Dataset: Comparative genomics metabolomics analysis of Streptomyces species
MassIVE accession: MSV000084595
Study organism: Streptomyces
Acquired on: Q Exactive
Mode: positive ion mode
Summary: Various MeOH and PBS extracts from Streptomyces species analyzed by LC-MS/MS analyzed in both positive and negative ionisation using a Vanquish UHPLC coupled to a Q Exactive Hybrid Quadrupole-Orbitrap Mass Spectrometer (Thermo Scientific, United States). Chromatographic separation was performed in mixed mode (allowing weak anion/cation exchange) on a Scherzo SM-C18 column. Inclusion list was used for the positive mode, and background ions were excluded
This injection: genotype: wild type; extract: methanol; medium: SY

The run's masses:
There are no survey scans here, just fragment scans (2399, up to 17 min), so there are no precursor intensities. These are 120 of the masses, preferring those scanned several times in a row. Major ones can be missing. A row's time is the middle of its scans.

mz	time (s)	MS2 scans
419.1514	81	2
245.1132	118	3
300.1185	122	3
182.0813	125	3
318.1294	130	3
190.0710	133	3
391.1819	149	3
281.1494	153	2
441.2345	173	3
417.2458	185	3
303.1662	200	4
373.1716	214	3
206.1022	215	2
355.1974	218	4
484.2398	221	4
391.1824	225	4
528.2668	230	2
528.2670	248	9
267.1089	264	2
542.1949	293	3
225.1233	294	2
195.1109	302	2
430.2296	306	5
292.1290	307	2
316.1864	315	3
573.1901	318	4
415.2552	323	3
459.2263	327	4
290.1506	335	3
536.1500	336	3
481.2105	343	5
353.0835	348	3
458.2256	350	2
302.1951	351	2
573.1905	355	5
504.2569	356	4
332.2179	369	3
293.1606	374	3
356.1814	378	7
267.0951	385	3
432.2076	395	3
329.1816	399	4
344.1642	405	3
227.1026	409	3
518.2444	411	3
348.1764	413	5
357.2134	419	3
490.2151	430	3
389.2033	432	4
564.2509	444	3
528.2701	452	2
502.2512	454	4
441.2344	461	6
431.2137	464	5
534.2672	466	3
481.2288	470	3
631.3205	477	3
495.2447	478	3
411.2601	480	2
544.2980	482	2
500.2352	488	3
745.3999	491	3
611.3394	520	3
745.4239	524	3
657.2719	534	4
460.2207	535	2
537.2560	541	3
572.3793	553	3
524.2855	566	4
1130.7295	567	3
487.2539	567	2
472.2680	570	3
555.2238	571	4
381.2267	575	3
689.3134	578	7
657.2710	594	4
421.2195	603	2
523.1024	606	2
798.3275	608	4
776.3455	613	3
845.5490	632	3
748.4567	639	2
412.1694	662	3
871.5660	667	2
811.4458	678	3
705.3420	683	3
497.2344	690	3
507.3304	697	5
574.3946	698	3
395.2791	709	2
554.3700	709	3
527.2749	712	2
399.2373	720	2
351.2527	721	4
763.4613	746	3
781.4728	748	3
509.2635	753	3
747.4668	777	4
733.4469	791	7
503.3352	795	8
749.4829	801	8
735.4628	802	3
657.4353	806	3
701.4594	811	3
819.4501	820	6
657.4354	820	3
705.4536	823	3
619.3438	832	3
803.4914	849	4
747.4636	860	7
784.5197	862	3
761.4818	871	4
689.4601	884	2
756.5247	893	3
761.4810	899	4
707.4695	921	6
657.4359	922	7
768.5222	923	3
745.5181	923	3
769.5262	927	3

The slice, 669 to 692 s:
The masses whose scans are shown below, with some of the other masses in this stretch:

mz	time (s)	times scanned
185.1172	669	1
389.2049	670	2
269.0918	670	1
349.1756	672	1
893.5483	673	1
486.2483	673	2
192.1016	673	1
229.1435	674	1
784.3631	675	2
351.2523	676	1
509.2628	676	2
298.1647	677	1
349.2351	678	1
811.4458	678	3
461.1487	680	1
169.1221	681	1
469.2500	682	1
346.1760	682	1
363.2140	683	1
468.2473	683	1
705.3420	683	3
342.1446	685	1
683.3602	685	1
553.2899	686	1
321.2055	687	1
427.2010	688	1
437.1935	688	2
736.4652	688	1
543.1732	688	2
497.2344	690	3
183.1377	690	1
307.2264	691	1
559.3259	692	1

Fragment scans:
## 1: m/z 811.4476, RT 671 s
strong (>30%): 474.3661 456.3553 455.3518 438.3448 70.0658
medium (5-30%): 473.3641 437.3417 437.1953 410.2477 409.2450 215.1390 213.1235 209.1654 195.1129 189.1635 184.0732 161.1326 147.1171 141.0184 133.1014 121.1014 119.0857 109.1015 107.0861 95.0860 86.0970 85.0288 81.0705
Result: Small ions: 161.1326 C12H17+, 147.1171 C11H15+, 141.0184 C6H5O4+, 133.1014 C10H13+, 121.1014 C9H13+, 119.0857 C9H11+, 109.1015 C8H13+, 107.0861 C8H11+, 95.0860 C7H11+, 86.0970 C5H12N+, 85.0288 C4H5O2+, 81.0705 C6H9+.

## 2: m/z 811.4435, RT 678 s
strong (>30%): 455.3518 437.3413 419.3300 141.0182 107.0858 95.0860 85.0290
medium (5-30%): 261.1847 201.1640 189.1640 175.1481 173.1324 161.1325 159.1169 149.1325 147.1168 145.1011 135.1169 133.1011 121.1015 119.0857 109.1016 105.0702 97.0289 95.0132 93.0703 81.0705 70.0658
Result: Small ions: 173.1324 C13H17+, 161.1325 C12H17+, 159.1169 C12H15+, 149.1325 C11H17+, 147.1168 C11H15+, 145.1011 C11H13+, 141.0182 C6H5O4+, 135.1169 C10H15+, 133.1011 C10H13+, 121.1015 C9H13+, 119.0857 C9H11+, 109.1016 C8H13+, 107.0858 C8H11+, 105.0702 C8H9+, 97.0289 C5H5O2+, 95.0860 C7H11+, 95.0132 C5H3O2+, 93.0703 C7H9+, 85.0290 C4H5O2+, 81.0705 C6H9+.

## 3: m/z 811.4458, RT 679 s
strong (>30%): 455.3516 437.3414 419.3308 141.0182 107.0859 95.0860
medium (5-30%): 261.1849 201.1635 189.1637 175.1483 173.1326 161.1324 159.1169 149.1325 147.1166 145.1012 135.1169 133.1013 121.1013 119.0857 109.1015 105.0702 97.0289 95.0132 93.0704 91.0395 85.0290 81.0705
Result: Small ions: 173.1326 C13H17+, 161.1324 C12H17+, 159.1169 C12H15+, 149.1325 C11H17+, 147.1166 C11H15+, 145.1012 C11H13+, 141.0182 C6H5O4+, 135.1169 C10H15+, 133.1013 C10H13+, 121.1013 C9H13+, 119.0857 C9H11+, 109.1015 C8H13+, 107.0859 C8H11+, 105.0702 C8H9+, 97.0289 C5H5O2+, 95.0860 C7H11+, 95.0132 C5H3O2+, 93.0704 C7H9+, 91.0395 C3H7O3+, 85.0290 C4H5O2+, 81.0705 C6H9+.

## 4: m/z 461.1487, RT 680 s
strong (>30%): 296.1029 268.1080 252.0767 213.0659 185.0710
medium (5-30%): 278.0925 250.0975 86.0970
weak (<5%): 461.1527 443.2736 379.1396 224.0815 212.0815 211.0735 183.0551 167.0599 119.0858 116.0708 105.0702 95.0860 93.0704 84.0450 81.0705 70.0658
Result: Best ion formula, uncertain: C21H25N4O6S+. Confidence 0.60.
Chance of each structure for C21H24N4O6S [M+H]+:
  Cn1c(=O)n(C2CCC(=O)NC2=O)c2cccc(C#CCOC3CCN(S(=O)O)CC3)c21 14%
  other 86%
Annotated peaks:
  m/z 70.0658 C4H8N+
  m/z 86.0970 C5H12N+
  m/z 250.0975 C15H12N3O+
  m/z 252.0767 C14H10N3O2+
  m/z 268.1080 C15H14N3O2+
  m/z 278.0925 C16H12N3O2+
  m/z 296.1029 C16H14N3O3+
  m/z 461.1527 C21H25N4O6S+ precursor

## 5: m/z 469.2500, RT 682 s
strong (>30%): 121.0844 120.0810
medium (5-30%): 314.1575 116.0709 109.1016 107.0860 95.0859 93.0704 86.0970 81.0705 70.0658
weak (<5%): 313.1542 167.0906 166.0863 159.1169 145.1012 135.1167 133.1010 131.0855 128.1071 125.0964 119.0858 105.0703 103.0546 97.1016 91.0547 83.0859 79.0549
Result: Candidate ion formulas, none certain: C18H37N4O10+ 0.23. Small ions: 120.0810 C8H10N+, 116.0709 C5H10NO2+, 109.1016 C8H13+, 107.0860 C8H11+, 95.0859 C7H11+, 93.0704 C7H9+, 86.0970 C5H12N+, 81.0705 C6H9+.

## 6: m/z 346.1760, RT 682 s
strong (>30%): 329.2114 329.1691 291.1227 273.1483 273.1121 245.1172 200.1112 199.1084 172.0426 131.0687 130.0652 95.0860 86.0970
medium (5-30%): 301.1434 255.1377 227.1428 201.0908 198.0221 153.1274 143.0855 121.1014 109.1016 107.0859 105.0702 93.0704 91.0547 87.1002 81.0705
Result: Best ion formula, uncertain: C18H24N3O4+. Confidence 0.60.
Annotated peaks:
  m/z 81.0705 C6H9+
  m/z 86.0970 C5H12N+
  m/z 91.0547 C7H7+
  m/z 93.0704 C7H9+
  m/z 95.0860 C7H11+
  m/z 105.0702 C8H9+
  m/z 107.0859 C8H11+
  m/z 109.1016 C8H13+
  m/z 121.1014 C9H13+
  m/z 130.0652 C9H8N+
  m/z 143.0855 C11H11+
  m/z 153.1274 C10H17O+
  m/z 199.1084 C9H15N2O3+
  m/z 201.0908 C13H13O2+
  m/z 227.1428 C16H19O+
  m/z 245.1172 C15H17O3+
  m/z 255.1377 C17H19O2+ (loss of CH5N3O2)
  m/z 273.1121 C16H17O4+ (loss of C2H7N3)
  m/z 273.1483 C17H21O3+ (loss of CH3N3O)
  m/z 291.1227 C14H17N3O4+•

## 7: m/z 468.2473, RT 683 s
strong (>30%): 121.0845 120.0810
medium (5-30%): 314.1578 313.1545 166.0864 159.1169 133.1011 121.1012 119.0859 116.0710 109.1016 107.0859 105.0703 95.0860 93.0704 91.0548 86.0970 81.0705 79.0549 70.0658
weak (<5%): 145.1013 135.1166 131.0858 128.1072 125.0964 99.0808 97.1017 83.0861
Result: Small ions: 159.1169 C12H15+, 133.1011 C10H13+, 121.1012 C9H13+, 120.0810 C8H10N+, 119.0859 C9H11+, 116.0710 C5H10NO2+, 109.1016 C8H13+, 107.0859 C8H11+, 105.0703 C8H9+, 95.0860 C7H11+, 93.0704 C7H9+, 91.0548 C7H7+, 86.0970 C5H12N+, 81.0705 C6H9+.

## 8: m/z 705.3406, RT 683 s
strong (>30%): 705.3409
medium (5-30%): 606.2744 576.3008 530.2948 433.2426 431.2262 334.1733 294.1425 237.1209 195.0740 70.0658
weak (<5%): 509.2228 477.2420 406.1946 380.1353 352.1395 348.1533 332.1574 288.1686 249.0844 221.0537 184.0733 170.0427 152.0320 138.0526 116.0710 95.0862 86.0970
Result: Ion C31H50N6NaO11+, likely [M+Na]+ of C31H50N6O11; structure open. Confidence 0.93.
Annotated peaks:
  m/z 70.0658 C4H8N+
  m/z 86.0970 C5H12N+
  m/z 95.0862 C7H11+
  m/z 116.0710 C5H10NO2+
  m/z 138.0526 C5H9NNaO2+
  m/z 152.0320 C5H7NNaO3+
  m/z 170.0427 C5H9NNaO4+
  m/z 195.0740 C7H12N2NaO3+
  m/z 221.0537 C8H10N2NaO4+
  m/z 237.1209 C10H18N2NaO3+
  m/z 249.0844 C10H14N2NaO4+
  m/z 288.1686 C14H23N3NaO2+
  m/z 294.1425 C12H21N3NaO4+
  m/z 332.1574 C12H22N5O6+
  m/z 348.1533 C15H23N3NaO5+
  m/z 477.2420 C19H38N2NaO10+
  m/z 509.2228 C21H34N4NaO9+
  m/z 576.3008 C26H43N5NaO8+
  m/z 606.2744 C26H41N5NaO10+ (loss of C5H9NO)
  m/z 705.3409 C31H50N6NaO11+ precursor

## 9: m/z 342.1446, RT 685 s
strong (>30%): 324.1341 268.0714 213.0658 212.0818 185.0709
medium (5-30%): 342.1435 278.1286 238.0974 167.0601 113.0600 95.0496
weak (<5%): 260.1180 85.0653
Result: Ion C18H20N3O4+, likely [M+H]+ of C18H19N3O4; structure open. Confidence 0.99.
Chance of each structure for C18H19N3O4 [M+H]+:
  CC(C)(O)CC(NC(=O)c1cc2c(cn1)[nH]c1ccccc12)C(=O)O (in silico) 24%
  other 76%
Annotated peaks:
  m/z 95.0496 C6H7O+
  m/z 113.0600 C6H9O2+
  m/z 167.0601 C11H7N2+
  m/z 185.0709 C11H9N2O+
  m/z 212.0818 C12H10N3O+
  m/z 213.0658 C12H9N2O2+
  m/z 238.0974 C14H12N3O+
  m/z 268.0714 C14H10N3O3+ (loss of C4H10O)
  m/z 278.1286 C17H16N3O+ (loss of CH2O2 + H2O)
  m/z 324.1341 C18H18N3O3+ (loss of H2O)
  m/z 342.1435 C18H20N3O4+ precursor

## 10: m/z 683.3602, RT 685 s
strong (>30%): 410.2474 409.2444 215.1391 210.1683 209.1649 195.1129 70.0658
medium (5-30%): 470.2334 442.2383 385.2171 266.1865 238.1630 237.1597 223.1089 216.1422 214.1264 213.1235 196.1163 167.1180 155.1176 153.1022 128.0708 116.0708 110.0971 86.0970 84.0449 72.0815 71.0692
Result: Comes out with scan 8, and the two masses fit one molecule, C31H50N6O11, as [M+Na]+ there and [M+H]+ here. The ion is then C31H51N6O11+.
Annotated peaks:
  m/z 70.0658 C4H8N+
  m/z 72.0815 C4H10N+
  m/z 84.0449 C4H6NO+
  m/z 86.0970 C5H12N+
  m/z 110.0971 C7H12N+
  m/z 116.0708 C5H10NO2+
  m/z 128.0708 C6H10NO2+
  m/z 153.1022 C8H13N2O+
  m/z 155.1176 C8H15N2O+
  m/z 167.1180 C9H15N2O+
  m/z 195.1129 C10H15N2O2+
  m/z 209.1649 C12H21N2O+
  m/z 213.1235 C10H17N2O3+
  m/z 215.1391 C10H19N2O3+
  m/z 223.1089 C11H15N2O3+
  m/z 237.1597 C13H21N2O2+
  m/z 266.1865 C14H24N3O2+

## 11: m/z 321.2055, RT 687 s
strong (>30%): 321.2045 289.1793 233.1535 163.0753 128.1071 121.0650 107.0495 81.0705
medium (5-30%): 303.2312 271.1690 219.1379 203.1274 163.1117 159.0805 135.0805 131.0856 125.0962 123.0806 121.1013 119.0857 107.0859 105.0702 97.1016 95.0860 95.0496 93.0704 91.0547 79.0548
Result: Neutral losses: CH4O to 289.1793. Small ions: 163.1117 C11H15O+, 159.0805 C11H11O+, 135.0805 C9H11O+, 131.0856 C10H11+, 128.1071 C7H14NO+, 125.0962 C8H13O+, 123.0806 C8H11O+, 121.1013 C9H13+, 121.0650 C8H9O+, 119.0857 C9H11+, 107.0859 C8H11+, 107.0495 C7H7O+, 105.0702 C8H9+, 97.1016 C7H13+, 95.0860 C7H11+, 95.0496 C6H7O+, 93.0704 C7H9+, 91.0547 C7H7+, 81.0705 C6H9+, 79.0548 C6H7+.

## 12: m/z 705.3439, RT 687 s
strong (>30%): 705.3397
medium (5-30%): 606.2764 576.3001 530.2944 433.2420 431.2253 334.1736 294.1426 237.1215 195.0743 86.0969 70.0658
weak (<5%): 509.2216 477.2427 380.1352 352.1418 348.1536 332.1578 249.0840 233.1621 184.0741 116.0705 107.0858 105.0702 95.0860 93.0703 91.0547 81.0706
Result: Small ions: 116.0705 C5H10NO2+, 107.0858 C8H11+, 105.0702 C8H9+, 95.0860 C7H11+, 93.0703 C7H9+, 91.0547 C7H7+, 86.0969 C5H12N+.

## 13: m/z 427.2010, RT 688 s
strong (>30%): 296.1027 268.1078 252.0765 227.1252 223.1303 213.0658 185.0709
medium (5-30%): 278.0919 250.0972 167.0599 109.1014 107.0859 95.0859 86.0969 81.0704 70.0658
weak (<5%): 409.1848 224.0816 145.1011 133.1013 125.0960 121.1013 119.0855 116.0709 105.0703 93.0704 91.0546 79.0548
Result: Small ions: 109.1014 C8H13+, 107.0859 C8H11+, 95.0859 C7H11+, 86.0969 C5H12N+, 81.0704 C6H9+.

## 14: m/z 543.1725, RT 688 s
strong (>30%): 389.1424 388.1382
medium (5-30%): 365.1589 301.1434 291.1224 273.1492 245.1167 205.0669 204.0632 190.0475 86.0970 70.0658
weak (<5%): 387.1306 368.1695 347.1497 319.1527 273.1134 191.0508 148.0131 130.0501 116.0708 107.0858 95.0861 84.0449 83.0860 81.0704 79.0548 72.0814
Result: Formula only (level 4): C23H28F2N4O7S, [M+H]+.
Annotated peaks:
  m/z 70.0658 C4H8N+
  m/z 84.0449 C4H6NO+
  m/z 86.0970 C5H12N+
  m/z 116.0708 C5H10NO2+
  m/z 388.1382 C21H23FNO3S+

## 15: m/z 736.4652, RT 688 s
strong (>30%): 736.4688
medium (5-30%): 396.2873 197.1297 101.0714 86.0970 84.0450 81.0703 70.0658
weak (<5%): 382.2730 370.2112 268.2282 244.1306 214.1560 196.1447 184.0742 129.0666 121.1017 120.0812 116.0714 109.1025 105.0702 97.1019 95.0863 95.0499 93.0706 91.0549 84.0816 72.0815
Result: Small ions: 129.0666 C5H9N2O2+, 121.1017 C9H13+, 120.0812 C8H10N+, 105.0702 C8H9+, 101.0714 C4H9N2O+, 86.0970 C5H12N+, 81.0703 C6H9+.

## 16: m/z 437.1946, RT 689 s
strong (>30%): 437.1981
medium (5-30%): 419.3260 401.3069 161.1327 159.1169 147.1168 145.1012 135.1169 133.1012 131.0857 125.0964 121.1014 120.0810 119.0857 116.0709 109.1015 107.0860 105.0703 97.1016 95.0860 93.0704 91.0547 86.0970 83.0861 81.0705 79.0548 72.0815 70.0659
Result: Candidate ion formulas, none certain: C18H33N2O8S+ 0.34. Small ions: 161.1327 C12H17+, 159.1169 C12H15+, 147.1168 C11H15+, 145.1012 C11H13+, 135.1169 C10H15+, 133.1012 C10H13+, 131.0857 C10H11+, 125.0964 C8H13O+, 121.1014 C9H13+, 120.0810 C8H10N+, 119.0857 C9H11+, 116.0709 C5H10NO2+, 109.1015 C8H13+, 107.0860 C8H11+, 105.0703 C8H9+, 97.1016 C7H13+, 95.0860 C7H11+, 93.0704 C7H9+, 91.0547 C7H7+, 86.0970 C5H12N+, 83.0861 C6H11+, 81.0705 C6H9+, 79.0548 C6H7+.

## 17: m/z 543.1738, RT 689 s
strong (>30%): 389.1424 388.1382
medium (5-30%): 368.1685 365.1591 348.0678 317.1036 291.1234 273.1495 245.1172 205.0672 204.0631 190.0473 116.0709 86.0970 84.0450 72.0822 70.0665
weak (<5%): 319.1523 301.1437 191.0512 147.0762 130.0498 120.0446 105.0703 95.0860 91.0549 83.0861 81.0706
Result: Small ions: 116.0709 C5H10NO2+, 86.0970 C5H12N+, 84.0450 C4H6NO+.

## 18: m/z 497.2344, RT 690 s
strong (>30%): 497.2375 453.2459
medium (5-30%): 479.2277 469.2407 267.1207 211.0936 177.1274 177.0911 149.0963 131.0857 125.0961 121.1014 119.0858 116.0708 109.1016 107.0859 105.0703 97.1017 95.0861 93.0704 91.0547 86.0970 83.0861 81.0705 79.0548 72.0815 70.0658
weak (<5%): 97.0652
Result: Candidate ion formulas, none certain: C20H37N2O12+ 0.45. Neutral losses: CO to 469.2407, CO2 to 453.2459. Small ions: 149.0963 C10H13O+, 131.0857 C10H11+, 125.0961 C8H13O+, 121.1014 C9H13+, 119.0858 C9H11+, 116.0708 C5H10NO2+, 109.1016 C8H13+, 107.0859 C8H11+, 105.0703 C8H9+, 97.1017 C7H13+, 97.0652 C6H9O+, 95.0861 C7H11+, 93.0704 C7H9+, 91.0547 C7H7+, 86.0970 C5H12N+, 83.0861 C6H11+, 81.0705 C6H9+, 79.0548 C6H7+.

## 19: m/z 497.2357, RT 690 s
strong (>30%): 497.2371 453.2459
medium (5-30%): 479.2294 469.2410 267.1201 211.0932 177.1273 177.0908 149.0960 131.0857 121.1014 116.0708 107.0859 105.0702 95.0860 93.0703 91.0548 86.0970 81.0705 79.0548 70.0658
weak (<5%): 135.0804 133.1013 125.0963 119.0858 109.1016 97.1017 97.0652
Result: Neutral losses: CO to 469.2410, CO2 to 453.2459. Small ions: 149.0960 C10H13O+, 135.0804 C9H11O+, 133.1013 C10H13+, 131.0857 C10H11+, 125.0963 C8H13O+, 121.1014 C9H13+, 119.0858 C9H11+, 116.0708 C5H10NO2+, 109.1016 C8H13+, 107.0859 C8H11+, 105.0702 C8H9+, 97.1017 C7H13+, 97.0652 C6H9O+, 95.0860 C7H11+, 93.0703 C7H9+, 91.0548 C7H7+, 86.0970 C5H12N+, 79.0548 C6H7+.

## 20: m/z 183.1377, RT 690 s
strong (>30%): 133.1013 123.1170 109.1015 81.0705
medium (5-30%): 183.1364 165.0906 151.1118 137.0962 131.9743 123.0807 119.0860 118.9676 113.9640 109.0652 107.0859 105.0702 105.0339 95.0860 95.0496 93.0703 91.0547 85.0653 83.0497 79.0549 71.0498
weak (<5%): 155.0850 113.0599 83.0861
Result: Ion C11H19O2+, likely [M+H]+ of C11H18O2; structure open. Confidence 0.87.
Annotated peaks:
  m/z 71.0498 C4H7O+
  m/z 79.0549 C6H7+
  m/z 81.0705 C6H9+
  m/z 83.0497 C5H7O+
  m/z 83.0861 C6H11+
  m/z 85.0653 C5H9O+ (loss of C6H10O)
  m/z 91.0547 C7H7+
  m/z 93.0703 C7H9+ (loss of C4H10O2)
  m/z 95.0496 C6H7O+ (loss of C5H12O)
  m/z 95.0860 C7H11+ (loss of C4H8O2)
  m/z 105.0702 C8H9+
  m/z 107.0859 C8H11+ (loss of C3H8O2)
  m/z 109.0652 C7H9O+ (loss of C4H10O)
  m/z 109.1015 C8H13+ (loss of C3H6O2)
  m/z 113.0599 C6H9O2+ (loss of C5H10)
  m/z 119.0860 C9H11+
  m/z 123.0807 C8H11O+ (loss of C3H8O)
  m/z 123.1170 C9H15+ (loss of C2H4O2)
  m/z 133.1013 C10H13+
  m/z 137.0962 C9H13O+ (loss of C2H6O)
  m/z 151.1118 C10H15O+ (loss of CH4O)
  m/z 183.1364 C11H19O2+ precursor

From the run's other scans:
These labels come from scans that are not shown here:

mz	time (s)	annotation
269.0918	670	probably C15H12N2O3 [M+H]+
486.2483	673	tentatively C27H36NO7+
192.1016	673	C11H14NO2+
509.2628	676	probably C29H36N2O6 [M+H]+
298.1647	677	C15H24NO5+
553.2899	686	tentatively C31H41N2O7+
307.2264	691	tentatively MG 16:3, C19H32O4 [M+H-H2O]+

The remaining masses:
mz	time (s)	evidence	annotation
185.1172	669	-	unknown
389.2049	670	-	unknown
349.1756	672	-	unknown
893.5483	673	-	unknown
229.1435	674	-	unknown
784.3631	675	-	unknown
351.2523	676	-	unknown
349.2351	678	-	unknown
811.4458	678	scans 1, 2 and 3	unknown
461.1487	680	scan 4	tentatively C21H25N4O6S+
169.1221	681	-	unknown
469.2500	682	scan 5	unknown
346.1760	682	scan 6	tentatively C18H24N3O4+
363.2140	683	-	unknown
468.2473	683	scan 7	unknown
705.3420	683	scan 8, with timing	probably [M+Na]+ of the molecule that gives 683.3602 (C31H50N6O11)
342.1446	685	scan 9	probably C18H19N3O4 [M+H]+
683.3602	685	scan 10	probably C31H50N6O11 [M+H]+
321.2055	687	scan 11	unknown
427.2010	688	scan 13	unknown
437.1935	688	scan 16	unknown
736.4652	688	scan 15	unknown
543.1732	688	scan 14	probably C23H28F2N4O7S [M+H]+
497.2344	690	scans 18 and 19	unknown
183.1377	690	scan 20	probably C11H18O2 [M+H]+
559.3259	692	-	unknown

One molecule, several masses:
- At 685 s, 2 masses probably come from one molecule, C31H50N6O11: 683.3602 [M+H]+ and 705.3420 [M+Na]+.